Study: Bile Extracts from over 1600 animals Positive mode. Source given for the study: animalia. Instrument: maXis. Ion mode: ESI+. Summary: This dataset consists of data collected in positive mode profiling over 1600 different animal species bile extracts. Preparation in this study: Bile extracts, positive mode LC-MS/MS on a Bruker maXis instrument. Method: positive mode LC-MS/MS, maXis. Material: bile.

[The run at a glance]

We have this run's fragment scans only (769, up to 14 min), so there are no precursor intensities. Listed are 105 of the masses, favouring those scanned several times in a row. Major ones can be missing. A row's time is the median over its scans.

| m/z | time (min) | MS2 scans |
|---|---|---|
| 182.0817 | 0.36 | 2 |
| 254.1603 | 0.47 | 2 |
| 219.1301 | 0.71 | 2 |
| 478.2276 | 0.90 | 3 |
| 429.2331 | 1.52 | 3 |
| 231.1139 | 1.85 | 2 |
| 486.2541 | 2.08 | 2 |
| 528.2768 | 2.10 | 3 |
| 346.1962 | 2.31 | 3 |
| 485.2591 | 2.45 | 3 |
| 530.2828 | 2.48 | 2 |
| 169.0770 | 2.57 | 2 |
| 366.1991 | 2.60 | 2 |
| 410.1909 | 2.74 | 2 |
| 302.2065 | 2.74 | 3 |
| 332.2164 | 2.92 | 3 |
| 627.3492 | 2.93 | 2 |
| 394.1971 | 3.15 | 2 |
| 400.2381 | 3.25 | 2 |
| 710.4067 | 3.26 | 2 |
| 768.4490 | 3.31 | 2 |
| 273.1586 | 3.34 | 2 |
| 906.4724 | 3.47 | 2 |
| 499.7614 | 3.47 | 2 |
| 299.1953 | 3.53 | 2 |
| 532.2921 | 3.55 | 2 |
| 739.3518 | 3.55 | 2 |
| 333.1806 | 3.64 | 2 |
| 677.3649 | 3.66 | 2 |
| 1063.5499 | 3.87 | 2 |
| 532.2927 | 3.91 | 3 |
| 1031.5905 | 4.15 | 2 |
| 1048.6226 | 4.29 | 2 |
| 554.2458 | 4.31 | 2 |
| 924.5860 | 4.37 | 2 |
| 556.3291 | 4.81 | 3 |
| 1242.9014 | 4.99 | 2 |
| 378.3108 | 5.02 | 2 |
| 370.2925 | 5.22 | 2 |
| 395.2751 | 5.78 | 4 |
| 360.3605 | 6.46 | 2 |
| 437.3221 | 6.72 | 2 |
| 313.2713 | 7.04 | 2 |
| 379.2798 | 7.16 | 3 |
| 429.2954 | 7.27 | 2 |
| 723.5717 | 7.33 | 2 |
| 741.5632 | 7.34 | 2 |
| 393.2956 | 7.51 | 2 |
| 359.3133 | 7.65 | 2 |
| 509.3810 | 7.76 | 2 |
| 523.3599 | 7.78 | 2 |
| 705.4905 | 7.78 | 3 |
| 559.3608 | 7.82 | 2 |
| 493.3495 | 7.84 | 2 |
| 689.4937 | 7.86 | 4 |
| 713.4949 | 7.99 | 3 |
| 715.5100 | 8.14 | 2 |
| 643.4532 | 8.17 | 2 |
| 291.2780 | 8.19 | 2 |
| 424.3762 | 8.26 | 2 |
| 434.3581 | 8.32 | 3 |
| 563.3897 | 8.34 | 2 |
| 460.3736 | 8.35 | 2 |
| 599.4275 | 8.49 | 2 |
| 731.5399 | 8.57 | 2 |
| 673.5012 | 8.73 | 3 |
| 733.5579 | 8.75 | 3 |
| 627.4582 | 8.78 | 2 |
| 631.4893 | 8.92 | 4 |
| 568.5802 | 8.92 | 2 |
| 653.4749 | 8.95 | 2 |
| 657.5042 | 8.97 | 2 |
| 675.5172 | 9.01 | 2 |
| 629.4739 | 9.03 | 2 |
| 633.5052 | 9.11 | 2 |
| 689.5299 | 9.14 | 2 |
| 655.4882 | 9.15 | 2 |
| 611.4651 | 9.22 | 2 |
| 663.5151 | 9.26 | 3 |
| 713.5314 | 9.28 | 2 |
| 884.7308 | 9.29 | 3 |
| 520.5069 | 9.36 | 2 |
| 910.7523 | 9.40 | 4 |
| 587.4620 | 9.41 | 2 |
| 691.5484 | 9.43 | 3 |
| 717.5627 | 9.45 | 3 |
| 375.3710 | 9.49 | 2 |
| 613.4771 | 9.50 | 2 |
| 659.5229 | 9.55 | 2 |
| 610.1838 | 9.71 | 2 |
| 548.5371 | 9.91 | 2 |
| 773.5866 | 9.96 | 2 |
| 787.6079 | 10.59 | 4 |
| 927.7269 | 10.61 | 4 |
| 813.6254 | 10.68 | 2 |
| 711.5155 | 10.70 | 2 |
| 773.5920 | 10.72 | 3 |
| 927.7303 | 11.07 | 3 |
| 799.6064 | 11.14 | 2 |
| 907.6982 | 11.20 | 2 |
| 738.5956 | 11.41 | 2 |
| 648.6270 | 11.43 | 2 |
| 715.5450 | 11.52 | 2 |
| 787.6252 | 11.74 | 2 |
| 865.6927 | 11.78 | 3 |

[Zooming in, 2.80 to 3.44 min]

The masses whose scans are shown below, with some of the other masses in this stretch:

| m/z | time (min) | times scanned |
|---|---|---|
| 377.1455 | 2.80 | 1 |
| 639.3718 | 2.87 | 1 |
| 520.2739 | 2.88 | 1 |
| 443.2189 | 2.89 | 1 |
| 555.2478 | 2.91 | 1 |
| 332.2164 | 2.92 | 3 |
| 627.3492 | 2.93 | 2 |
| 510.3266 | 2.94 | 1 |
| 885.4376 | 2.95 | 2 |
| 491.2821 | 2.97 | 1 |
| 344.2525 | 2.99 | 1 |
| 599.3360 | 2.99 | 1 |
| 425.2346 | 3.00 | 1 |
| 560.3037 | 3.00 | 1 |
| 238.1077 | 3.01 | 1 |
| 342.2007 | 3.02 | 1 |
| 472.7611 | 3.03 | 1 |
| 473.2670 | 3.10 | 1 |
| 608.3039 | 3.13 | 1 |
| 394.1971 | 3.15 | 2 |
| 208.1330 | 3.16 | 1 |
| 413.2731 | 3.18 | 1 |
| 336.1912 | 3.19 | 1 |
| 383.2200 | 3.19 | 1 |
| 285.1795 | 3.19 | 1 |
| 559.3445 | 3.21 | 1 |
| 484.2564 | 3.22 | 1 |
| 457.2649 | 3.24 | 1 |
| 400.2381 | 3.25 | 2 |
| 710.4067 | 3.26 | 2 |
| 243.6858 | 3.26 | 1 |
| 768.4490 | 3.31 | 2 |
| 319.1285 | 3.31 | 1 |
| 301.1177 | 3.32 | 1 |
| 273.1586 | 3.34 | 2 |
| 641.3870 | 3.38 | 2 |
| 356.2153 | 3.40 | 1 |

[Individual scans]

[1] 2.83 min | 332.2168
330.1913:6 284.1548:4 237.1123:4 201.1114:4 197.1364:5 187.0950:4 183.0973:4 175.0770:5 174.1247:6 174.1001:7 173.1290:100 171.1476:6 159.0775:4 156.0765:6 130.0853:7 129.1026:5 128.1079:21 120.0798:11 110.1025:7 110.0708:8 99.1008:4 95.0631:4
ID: Ion formula probably C15H30N3O5+.
Structure candidates for C15H29N3O5 [M+H]+, most likely first:
- Thr-Val-Leu, CC(C)CC(NC(=O)C(NC(=O)C(N)C(C)O)C(C)C)C(=O)O: 0.12
- Ser-Leu-Leu, CC(C)CC(NC(=O)C(CC(C)C)NC(=O)C(N)CO)C(=O)O: 0.06
- Ser-Ile-Ile, CCC(C)C(NC(=O)C(NC(=O)C(N)CO)C(C)CC)C(=O)O: 0.04
- other: 0.78
Peak assignments:
- 110.0708 C5H8N3+
- 120.0798 C8H10N+
- 128.1079 C7H14NO+
- 129.1026 C6H13N2O+
- 130.0853 C6H12NO2+
- 156.0765 C6H10N3O2+ (loss of C9H20O3)
- 159.0775 C6H11N2O3+ (loss of C9H19NO2)
- 173.1290 C8H17N2O2+ (loss of C7H13NO3)
- 174.1247 C7H16N3O2+ (loss of C8H14O3)
- 175.0770 C11H11O2+
- 183.0973 C5H15N2O5+ (loss of C10H15N)
- 201.1114 C10H17O4+ (loss of C5H13N3O)

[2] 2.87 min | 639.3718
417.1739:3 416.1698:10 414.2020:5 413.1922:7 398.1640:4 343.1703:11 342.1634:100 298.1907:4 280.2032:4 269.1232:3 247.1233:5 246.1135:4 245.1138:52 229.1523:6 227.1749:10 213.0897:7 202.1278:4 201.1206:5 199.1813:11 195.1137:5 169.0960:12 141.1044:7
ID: Likely formula C30H50N6O9 ([M+H]+, ion C30H51N6O9+). Likely class: Polypeptides.
Peak assignments:
- 195.1137 C10H15N2O2+
- 199.1813 C11H23N2O+
- 227.1749 C12H23N2O2+
- 246.1135 C14H16NO3+
- 247.1233 C17H15N2+
- 280.2032 C15H26N3O2+
- 413.1922 C19H29N2O8+
- 414.2020 C17H28N5O7+
- 416.1698 C17H26N3O9+

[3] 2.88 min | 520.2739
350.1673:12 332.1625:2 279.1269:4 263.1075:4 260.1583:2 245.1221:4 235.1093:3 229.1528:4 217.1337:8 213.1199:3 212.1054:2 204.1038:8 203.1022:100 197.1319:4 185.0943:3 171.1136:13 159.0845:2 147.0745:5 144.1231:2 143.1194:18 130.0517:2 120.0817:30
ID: Likely formula C25H37N5O7 ([M+H]+, ion C25H38N5O7+). Likely class: Polypeptides.
Peak assignments:
- 120.0817 C8H10N+
- 143.1194 C7H15N2O+
- 171.1136 C8H15N2O2+
- 203.1022 C8H15N2O4+
- 217.1337 C13H17N2O+
- 263.1075 C18H15O2+
- 350.1673 C12H24N5O7+ (loss of C13H14)

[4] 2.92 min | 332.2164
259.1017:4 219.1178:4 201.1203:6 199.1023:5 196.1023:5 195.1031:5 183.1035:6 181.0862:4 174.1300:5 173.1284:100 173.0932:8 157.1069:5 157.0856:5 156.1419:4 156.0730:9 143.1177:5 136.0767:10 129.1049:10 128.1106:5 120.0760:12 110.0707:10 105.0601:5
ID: Ion formula probably C15H30N3O5+.
Structure candidates for C15H29N3O5 [M+H]+, most likely first:
- Ser-Ile-Ile, CCC(C)C(NC(=O)C(NC(=O)C(N)CO)C(C)CC)C(=O)O: 0.23
- Ser-Leu-Leu, CC(C)CC(NC(=O)C(CC(C)C)NC(=O)C(N)CO)C(=O)O: 0.08
- Thr-Val-Leu, CC(C)CC(NC(=O)C(NC(=O)C(N)C(C)O)C(C)C)C(=O)O: 0.06
- Ser-Leu-Ile, CCC(C)C(NC(=O)C(CC(C)C)NC(=O)C(N)CO)C(=O)O: 0.04
- Ser-Ile-Leu, CCC(C)C(NC(=O)C(N)CO)C(=O)NC(CC(C)C)C(=O)O: 0.04
- other: 0.55
Peak assignments:
- 110.0707 C5H8N3+
- 120.0760 C3H10N3O2+
- 136.0767 C8H10NO+
- 143.1177 C7H15N2O+ (loss of C8H15NO4)
- 157.0856 C8H13O3+ (loss of C7H17N3O2)
- 173.0932 C7H13N2O3+ (loss of C8H17NO2)
- 173.1284 C8H17N2O2+ (loss of C7H13NO3)
- 181.0862 C10H13O3+
- 183.1035 C10H15O3+ (loss of C5H15N3O2)

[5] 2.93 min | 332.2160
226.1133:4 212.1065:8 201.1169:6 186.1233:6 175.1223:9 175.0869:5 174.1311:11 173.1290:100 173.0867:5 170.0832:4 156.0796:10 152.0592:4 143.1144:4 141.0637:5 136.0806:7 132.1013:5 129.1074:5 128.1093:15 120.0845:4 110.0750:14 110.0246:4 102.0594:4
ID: Ion formula probably C15H30N3O5+. This scan alone may not settle the call.
Structure candidates for C15H29N3O5 [M+H]+, most likely first:
- Thr-Val-Ile, CCC(C)C(NC(=O)C(NC(=O)C(N)C(C)O)C(C)C)C(=O)O: 0.15
- Thr-Val-Leu, CC(C)CC(NC(=O)C(NC(=O)C(N)C(C)O)C(C)C)C(=O)O: 0.07
- Ser-Ile-Ile, CCC(C)C(NC(=O)C(NC(=O)C(N)CO)C(C)CC)C(=O)O: 0.03
- other: 0.75
Peak assignments:
- 132.1013 C6H14NO2+
- 156.0796 C11H10N+
- 173.1290 C8H17N2O2+ (loss of C7H13NO3)
- 175.0869 C10H11N2O+
- 175.1223 C11H15N2+
- 186.1233 C8H16N3O2+ (loss of C7H14O3)

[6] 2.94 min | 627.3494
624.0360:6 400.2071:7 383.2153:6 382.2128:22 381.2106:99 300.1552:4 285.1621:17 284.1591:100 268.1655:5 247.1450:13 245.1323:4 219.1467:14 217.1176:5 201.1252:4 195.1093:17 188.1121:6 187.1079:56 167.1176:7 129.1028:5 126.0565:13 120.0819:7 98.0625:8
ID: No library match. No formula scored well. Fragments with one fitting formula: 126.0565 C6H8NO2+, 120.0819 C8H10N+.

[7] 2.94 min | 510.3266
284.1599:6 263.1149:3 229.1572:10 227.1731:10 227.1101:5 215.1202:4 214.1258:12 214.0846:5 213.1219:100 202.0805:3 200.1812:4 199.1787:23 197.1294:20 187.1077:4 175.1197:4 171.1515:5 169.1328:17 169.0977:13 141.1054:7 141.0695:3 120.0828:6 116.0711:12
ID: Likely formula C25H43N5O6 ([M+H]+, ion C25H44N5O6+). Likely class: Polypeptides. This scan alone may not settle the call.
Peak assignments:
- 116.0711 C5H10NO2+
- 169.0977 C8H13N2O2+
- 169.1328 C9H17N2O+
- 187.1077 C8H15N2O3+
- 197.1294 C10H17N2O2+
- 284.1599 C13H22N3O4+

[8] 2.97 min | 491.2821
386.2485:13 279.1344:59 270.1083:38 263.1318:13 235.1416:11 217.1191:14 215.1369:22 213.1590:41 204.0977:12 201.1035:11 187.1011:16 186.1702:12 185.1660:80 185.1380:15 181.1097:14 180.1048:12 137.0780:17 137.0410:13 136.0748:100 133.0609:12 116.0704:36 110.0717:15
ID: Likely formula C25H38N4O6 ([M+H]+, ion C25H39N4O6+). Likely class: Polypeptides. This scan alone may not settle the call.
Peak assignments:
- 110.0717 C5H8N3+
- 116.0704 C5H10NO2+
- 133.0609 C4H9N2O3+
- 181.1097 C8H13N4O+
- 185.1660 C10H21N2O+
- 201.1035 C12H13N2O+
- 204.0977 C7H14N3O4+
- 213.1590 C11H21N2O2+
- 217.1191 C9H17N2O4+
- 235.1416 C8H19N4O4+
- 270.1083 C11H16N3O5+
- 279.1344 C14H19N2O4+

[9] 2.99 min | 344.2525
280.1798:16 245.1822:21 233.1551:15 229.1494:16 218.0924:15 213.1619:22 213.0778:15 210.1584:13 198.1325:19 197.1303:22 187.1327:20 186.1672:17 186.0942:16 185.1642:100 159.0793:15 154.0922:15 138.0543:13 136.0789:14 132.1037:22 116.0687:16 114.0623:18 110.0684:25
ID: Ion formula probably C17H34N3O4+. This scan alone may not settle the call.

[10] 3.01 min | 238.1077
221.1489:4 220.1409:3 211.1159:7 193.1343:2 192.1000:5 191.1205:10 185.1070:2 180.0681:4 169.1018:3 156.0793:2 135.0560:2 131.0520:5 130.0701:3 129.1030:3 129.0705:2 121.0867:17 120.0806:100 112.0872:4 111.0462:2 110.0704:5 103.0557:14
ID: Likely formula C12H15NO4 ([M+H]+, ion C12H16NO4+). Likely class: Carboxylic acids and derivatives. This scan alone may not settle the call.
Peak assignments:
- 103.0557 C8H7+ (loss of C4H9NO4)
- 120.0806 C8H10N+ (loss of C4H6O4)

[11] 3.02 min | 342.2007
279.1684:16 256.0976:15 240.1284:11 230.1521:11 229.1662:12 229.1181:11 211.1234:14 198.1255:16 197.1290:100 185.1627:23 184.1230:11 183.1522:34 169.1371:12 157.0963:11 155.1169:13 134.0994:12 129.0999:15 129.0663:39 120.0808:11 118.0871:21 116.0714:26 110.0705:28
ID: Ion formula probably C16H28N3O5+. Another ion of the same compound would help confirm this.
Peak assignments:
- 110.0705 C5H8N3+
- 116.0714 C5H10NO2+
- 118.0871 C5H12NO2+
- 120.0808 C8H10N+
- 129.0663 C5H9N2O2+
- 155.1169 C8H15N2O+ (loss of C8H13NO4)
- 157.0963 C7H13N2O2+ (loss of C9H15NO3)
- 197.1290 C10H17N2O2+ (loss of C6H11NO3)
- 211.1234 C14H15N2+
- 229.1181 C10H17N2O4+ (loss of C6H11NO)
- 279.1684 C15H23N2O3+ (loss of CH5NO2)

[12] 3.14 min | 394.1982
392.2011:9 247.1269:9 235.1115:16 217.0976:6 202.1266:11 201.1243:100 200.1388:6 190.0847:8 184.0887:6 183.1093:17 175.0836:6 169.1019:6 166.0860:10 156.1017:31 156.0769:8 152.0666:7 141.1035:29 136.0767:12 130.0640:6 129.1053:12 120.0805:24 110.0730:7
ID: Likely formula C19H27N3O6 ([M+H]+, ion C19H28N3O6+). This scan alone may not settle the call.
Peak assignments:
- 120.0805 C8H10N+
- 130.0640 C9H8N+
- 136.0767 C8H10NO+
- 141.1035 C7H13N2O+
- 152.0666 C3H10N3O4+
- 156.0769 C6H10N3O2+
- 156.1017 C8H14NO2+
- 166.0860 C9H12NO2+
- 169.1019 C13H13+
- 200.1388 C9H18N3O2+ (loss of C10H10O4)
- 201.1243 C9H17N2O3+ (loss of C10H11NO3)
- 217.0976 C12H13N2O2+ (loss of C7H15NO4)
- 235.1115 C17H15O+

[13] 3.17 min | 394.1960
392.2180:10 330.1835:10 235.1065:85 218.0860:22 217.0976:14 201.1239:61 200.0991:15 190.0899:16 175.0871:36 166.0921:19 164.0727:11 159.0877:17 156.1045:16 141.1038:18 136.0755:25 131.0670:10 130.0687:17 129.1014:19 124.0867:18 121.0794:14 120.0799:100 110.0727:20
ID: [M+H]+ of C19H27N3O6; a weak lead is Asp-Phe-Leu, CC(C)CC(NC(=O)C(Cc1ccccc1)NC(=O)C(N)CC(=O)O)C(=O)O or something close to it.
Structure candidates for C19H27N3O6 [M+H]+, most likely first:
- Asp-Phe-Leu, CC(C)CC(NC(=O)C(Cc1ccccc1)NC(=O)C(N)CC(=O)O)C(=O)O: 0.23
- Asp-Leu-Phe, CC(C)CC(NC(=O)C(N)CC(=O)O)C(=O)NC(Cc1ccccc1)C(=O)O: 0.09
- Phe-Asp-Leu, CC(C)CC(NC(=O)C(CC(=O)O)NC(=O)C(N)Cc1ccccc1)C(=O)O: 0.06
- Asp-Ile-Phe, CCC(C)C(NC(=O)C(N)CC(=O)O)C(=O)NC(Cc1ccccc1)C(=O)O: 0.03
- Phe-Asp-Ile, CCC(C)C(NC(=O)C(CC(=O)O)NC(=O)C(N)Cc1ccccc1)C(=O)O: 0.03
- other: 0.56
Peak assignments:
- 120.0799 C8H10N+
- 124.0867 C6H10N3+
- 129.1014 C6H13N2O+
- 136.0755 C8H10NO+
- 141.1038 C7H13N2O+
- 175.0871 C10H11N2O+
- 201.1239 C9H17N2O3+ (loss of C10H11NO3)
- 217.0976 C12H13N2O2+ (loss of C7H15NO4)
- 235.1065 C12H15N2O3+ (loss of C7H13NO3)
- 330.1835 C18H24N3O3+ (loss of CH2O2 + H2O)

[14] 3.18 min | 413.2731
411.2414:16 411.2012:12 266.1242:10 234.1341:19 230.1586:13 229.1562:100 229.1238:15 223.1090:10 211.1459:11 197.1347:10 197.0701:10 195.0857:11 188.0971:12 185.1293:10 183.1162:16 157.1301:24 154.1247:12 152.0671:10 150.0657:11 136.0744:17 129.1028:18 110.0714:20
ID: Likely formula C20H36N4O5 ([M+H]+, ion C20H37N4O5+). Likely class: Polypeptides. This scan alone may not settle the call.
Peak assignments:
- 110.0714 C5H8N3+
- 129.1028 C6H13N2O+
- 150.0657 C7H8N3O+
- 152.0671 C3H10N3O4+
- 183.1162 C14H15+
- 185.1293 C9H17N2O2+
- 197.0701 C12H9N2O+
- 211.1459 C11H19N2O2+
- 223.1090 C11H15N2O3+ (loss of C9H22N2O2)
- 229.1562 C11H21N2O3+ (loss of C9H16N2O2)
- 234.1341 C10H20NO5+ (loss of C10H17N3)

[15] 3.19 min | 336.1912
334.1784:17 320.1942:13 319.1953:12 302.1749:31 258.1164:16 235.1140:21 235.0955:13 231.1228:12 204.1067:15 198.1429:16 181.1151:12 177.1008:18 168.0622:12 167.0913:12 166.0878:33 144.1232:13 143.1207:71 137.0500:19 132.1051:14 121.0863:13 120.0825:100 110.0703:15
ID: Likely formula C17H25N3O4 ([M+H]+, ion C17H26N3O4+).

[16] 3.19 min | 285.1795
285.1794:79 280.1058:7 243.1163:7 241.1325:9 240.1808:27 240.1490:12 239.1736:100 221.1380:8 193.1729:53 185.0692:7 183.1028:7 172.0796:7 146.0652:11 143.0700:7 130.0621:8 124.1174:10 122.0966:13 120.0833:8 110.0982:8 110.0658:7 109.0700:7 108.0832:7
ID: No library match. No formula scored well. Precursor loses CH2O2 to 239.1736. Fragments with one fitting formula: 122.0966 C8H12N+.

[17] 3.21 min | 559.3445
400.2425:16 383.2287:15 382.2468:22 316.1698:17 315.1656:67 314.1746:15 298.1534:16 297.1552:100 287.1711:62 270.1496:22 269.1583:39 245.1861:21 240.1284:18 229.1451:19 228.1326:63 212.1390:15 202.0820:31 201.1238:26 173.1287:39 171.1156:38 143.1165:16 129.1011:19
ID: Likely formula C25H46N6O8 ([M+H]+, ion C25H47N6O8+). Likely class: Carboxylic acids and derivatives.
Peak assignments:
- 171.1156 C13H15+
- 173.1287 C8H17N2O2+
- 201.1238 C9H17N2O3+
- 202.0820 C7H12N3O4+
- 212.1390 C10H18N3O2+
- 240.1284 C6H18N5O5+
- 245.1861 C12H25N2O3+
- 270.1496 C17H20NO2+
- 287.1711 C12H23N4O4+

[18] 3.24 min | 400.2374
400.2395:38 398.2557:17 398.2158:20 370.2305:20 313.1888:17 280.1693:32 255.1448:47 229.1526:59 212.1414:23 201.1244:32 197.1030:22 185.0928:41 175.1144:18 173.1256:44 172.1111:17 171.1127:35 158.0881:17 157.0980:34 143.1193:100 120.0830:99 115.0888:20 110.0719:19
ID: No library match. No formula scored well. Precursor loses CH2O to 370.2305. Fragments with one fitting formula: 143.1193 C7H15N2O+.

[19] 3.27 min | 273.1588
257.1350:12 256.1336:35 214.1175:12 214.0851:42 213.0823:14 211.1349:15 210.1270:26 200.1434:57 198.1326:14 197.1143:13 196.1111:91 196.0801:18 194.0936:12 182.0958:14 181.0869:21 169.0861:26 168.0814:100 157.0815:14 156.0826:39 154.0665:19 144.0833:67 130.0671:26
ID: Likely formula C16H20N2O2 ([M+H]+, ion C16H21N2O2+).
Structure candidates for C16H20N2O2 [M+H]+, most likely first:
- CC(C)CC1NC(C(=O)O)Cc2c1[nH]c1ccccc21: 0.25
- CCCCC1NC(C(=O)O)Cc2c1[nH]c1ccccc21: 0.06
- CC(C)=CCc1[nH]c2ccccc2c1CC(N)C(=O)O: 0.04
- other: 0.65
Peak assignments:
- 154.0665 C11H8N+ (loss of C5H13NO2)
- 168.0814 C12H10N+ (loss of C4H11NO2)
- 182.0958 C13H12N+ (loss of C3H9NO2)
- 196.1111 C14H14N+ (loss of C2H7NO2)
- 200.1434 C14H18N+ (loss of C2H3NO2)
- 210.1270 C15H16N+ (loss of CH5NO2)
- 214.0851 C13H12NO2+ (loss of C3H9N)
- 256.1336 C16H18NO2+ (loss of NH3)

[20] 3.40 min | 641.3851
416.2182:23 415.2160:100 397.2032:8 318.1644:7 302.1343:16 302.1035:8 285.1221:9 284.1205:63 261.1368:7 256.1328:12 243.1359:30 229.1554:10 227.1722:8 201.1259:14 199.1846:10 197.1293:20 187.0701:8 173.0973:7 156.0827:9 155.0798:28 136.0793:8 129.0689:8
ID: Likely formula C30H52N6O9 ([M+H]+, ion C30H53N6O9+).
Peak assignments:
- 129.0689 C10H9+
- 173.0973 C12H13O+
- 197.1293 C10H17N2O2+
- 229.1554 C11H21N2O3+
- 256.1328 C16H18NO2+
- 302.1343 C12H20N3O6+
- 397.2032 C13H29N6O8+

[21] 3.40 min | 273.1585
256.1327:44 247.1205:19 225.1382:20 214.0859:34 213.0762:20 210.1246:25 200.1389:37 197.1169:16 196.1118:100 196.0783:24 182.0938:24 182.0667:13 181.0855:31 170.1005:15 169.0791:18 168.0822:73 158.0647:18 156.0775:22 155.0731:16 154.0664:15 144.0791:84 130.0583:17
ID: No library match. No formula scored well. Precursor loses NH3 to 256.1327, C3H9N to 214.0859.

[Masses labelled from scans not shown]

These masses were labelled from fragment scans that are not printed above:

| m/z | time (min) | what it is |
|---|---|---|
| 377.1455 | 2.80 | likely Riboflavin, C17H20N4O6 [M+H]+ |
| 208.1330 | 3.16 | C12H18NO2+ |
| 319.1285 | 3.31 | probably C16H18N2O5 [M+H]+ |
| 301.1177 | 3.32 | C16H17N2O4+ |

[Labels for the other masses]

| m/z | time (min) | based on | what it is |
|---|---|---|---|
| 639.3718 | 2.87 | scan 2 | probably C30H50N6O9 [M+H]+ |
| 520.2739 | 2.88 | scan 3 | probably C25H37N5O7 [M+H]+ |
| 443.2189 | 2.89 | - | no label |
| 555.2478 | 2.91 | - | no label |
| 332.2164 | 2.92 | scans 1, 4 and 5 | tentatively C15H30N3O5+ |
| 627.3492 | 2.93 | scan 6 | no label |
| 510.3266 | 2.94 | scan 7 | probably C25H43N5O6 [M+H]+ |
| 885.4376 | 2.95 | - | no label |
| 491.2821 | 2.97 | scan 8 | probably C25H38N4O6 [M+H]+ |
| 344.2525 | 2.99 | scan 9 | tentatively C17H34N3O4+ |
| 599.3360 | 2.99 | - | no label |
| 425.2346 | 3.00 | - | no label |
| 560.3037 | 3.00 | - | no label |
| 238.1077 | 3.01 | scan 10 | probably C12H15NO4 [M+H]+ |
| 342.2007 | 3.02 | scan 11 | tentatively C16H28N3O5+ |
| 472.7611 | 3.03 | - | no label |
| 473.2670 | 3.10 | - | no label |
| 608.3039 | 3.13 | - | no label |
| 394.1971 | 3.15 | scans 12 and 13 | tentatively Asp-Phe-Leu or an isomer, C19H27N3O6 [M+H]+ |
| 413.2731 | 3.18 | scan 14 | probably C20H36N4O5 [M+H]+ |
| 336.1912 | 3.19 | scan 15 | probably C17H25N3O4 [M+H]+ |
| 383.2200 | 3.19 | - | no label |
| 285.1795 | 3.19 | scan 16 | no label |
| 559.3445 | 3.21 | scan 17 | probably C25H46N6O8 [M+H]+ |
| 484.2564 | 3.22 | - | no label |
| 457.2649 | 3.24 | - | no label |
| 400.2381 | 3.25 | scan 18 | no label |
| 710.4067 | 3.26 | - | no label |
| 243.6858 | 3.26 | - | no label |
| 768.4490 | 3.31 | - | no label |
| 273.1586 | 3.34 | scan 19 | probably C16H20N2O2 [M+H]+ |
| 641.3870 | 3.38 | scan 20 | probably C30H52N6O9 [M+H]+ |
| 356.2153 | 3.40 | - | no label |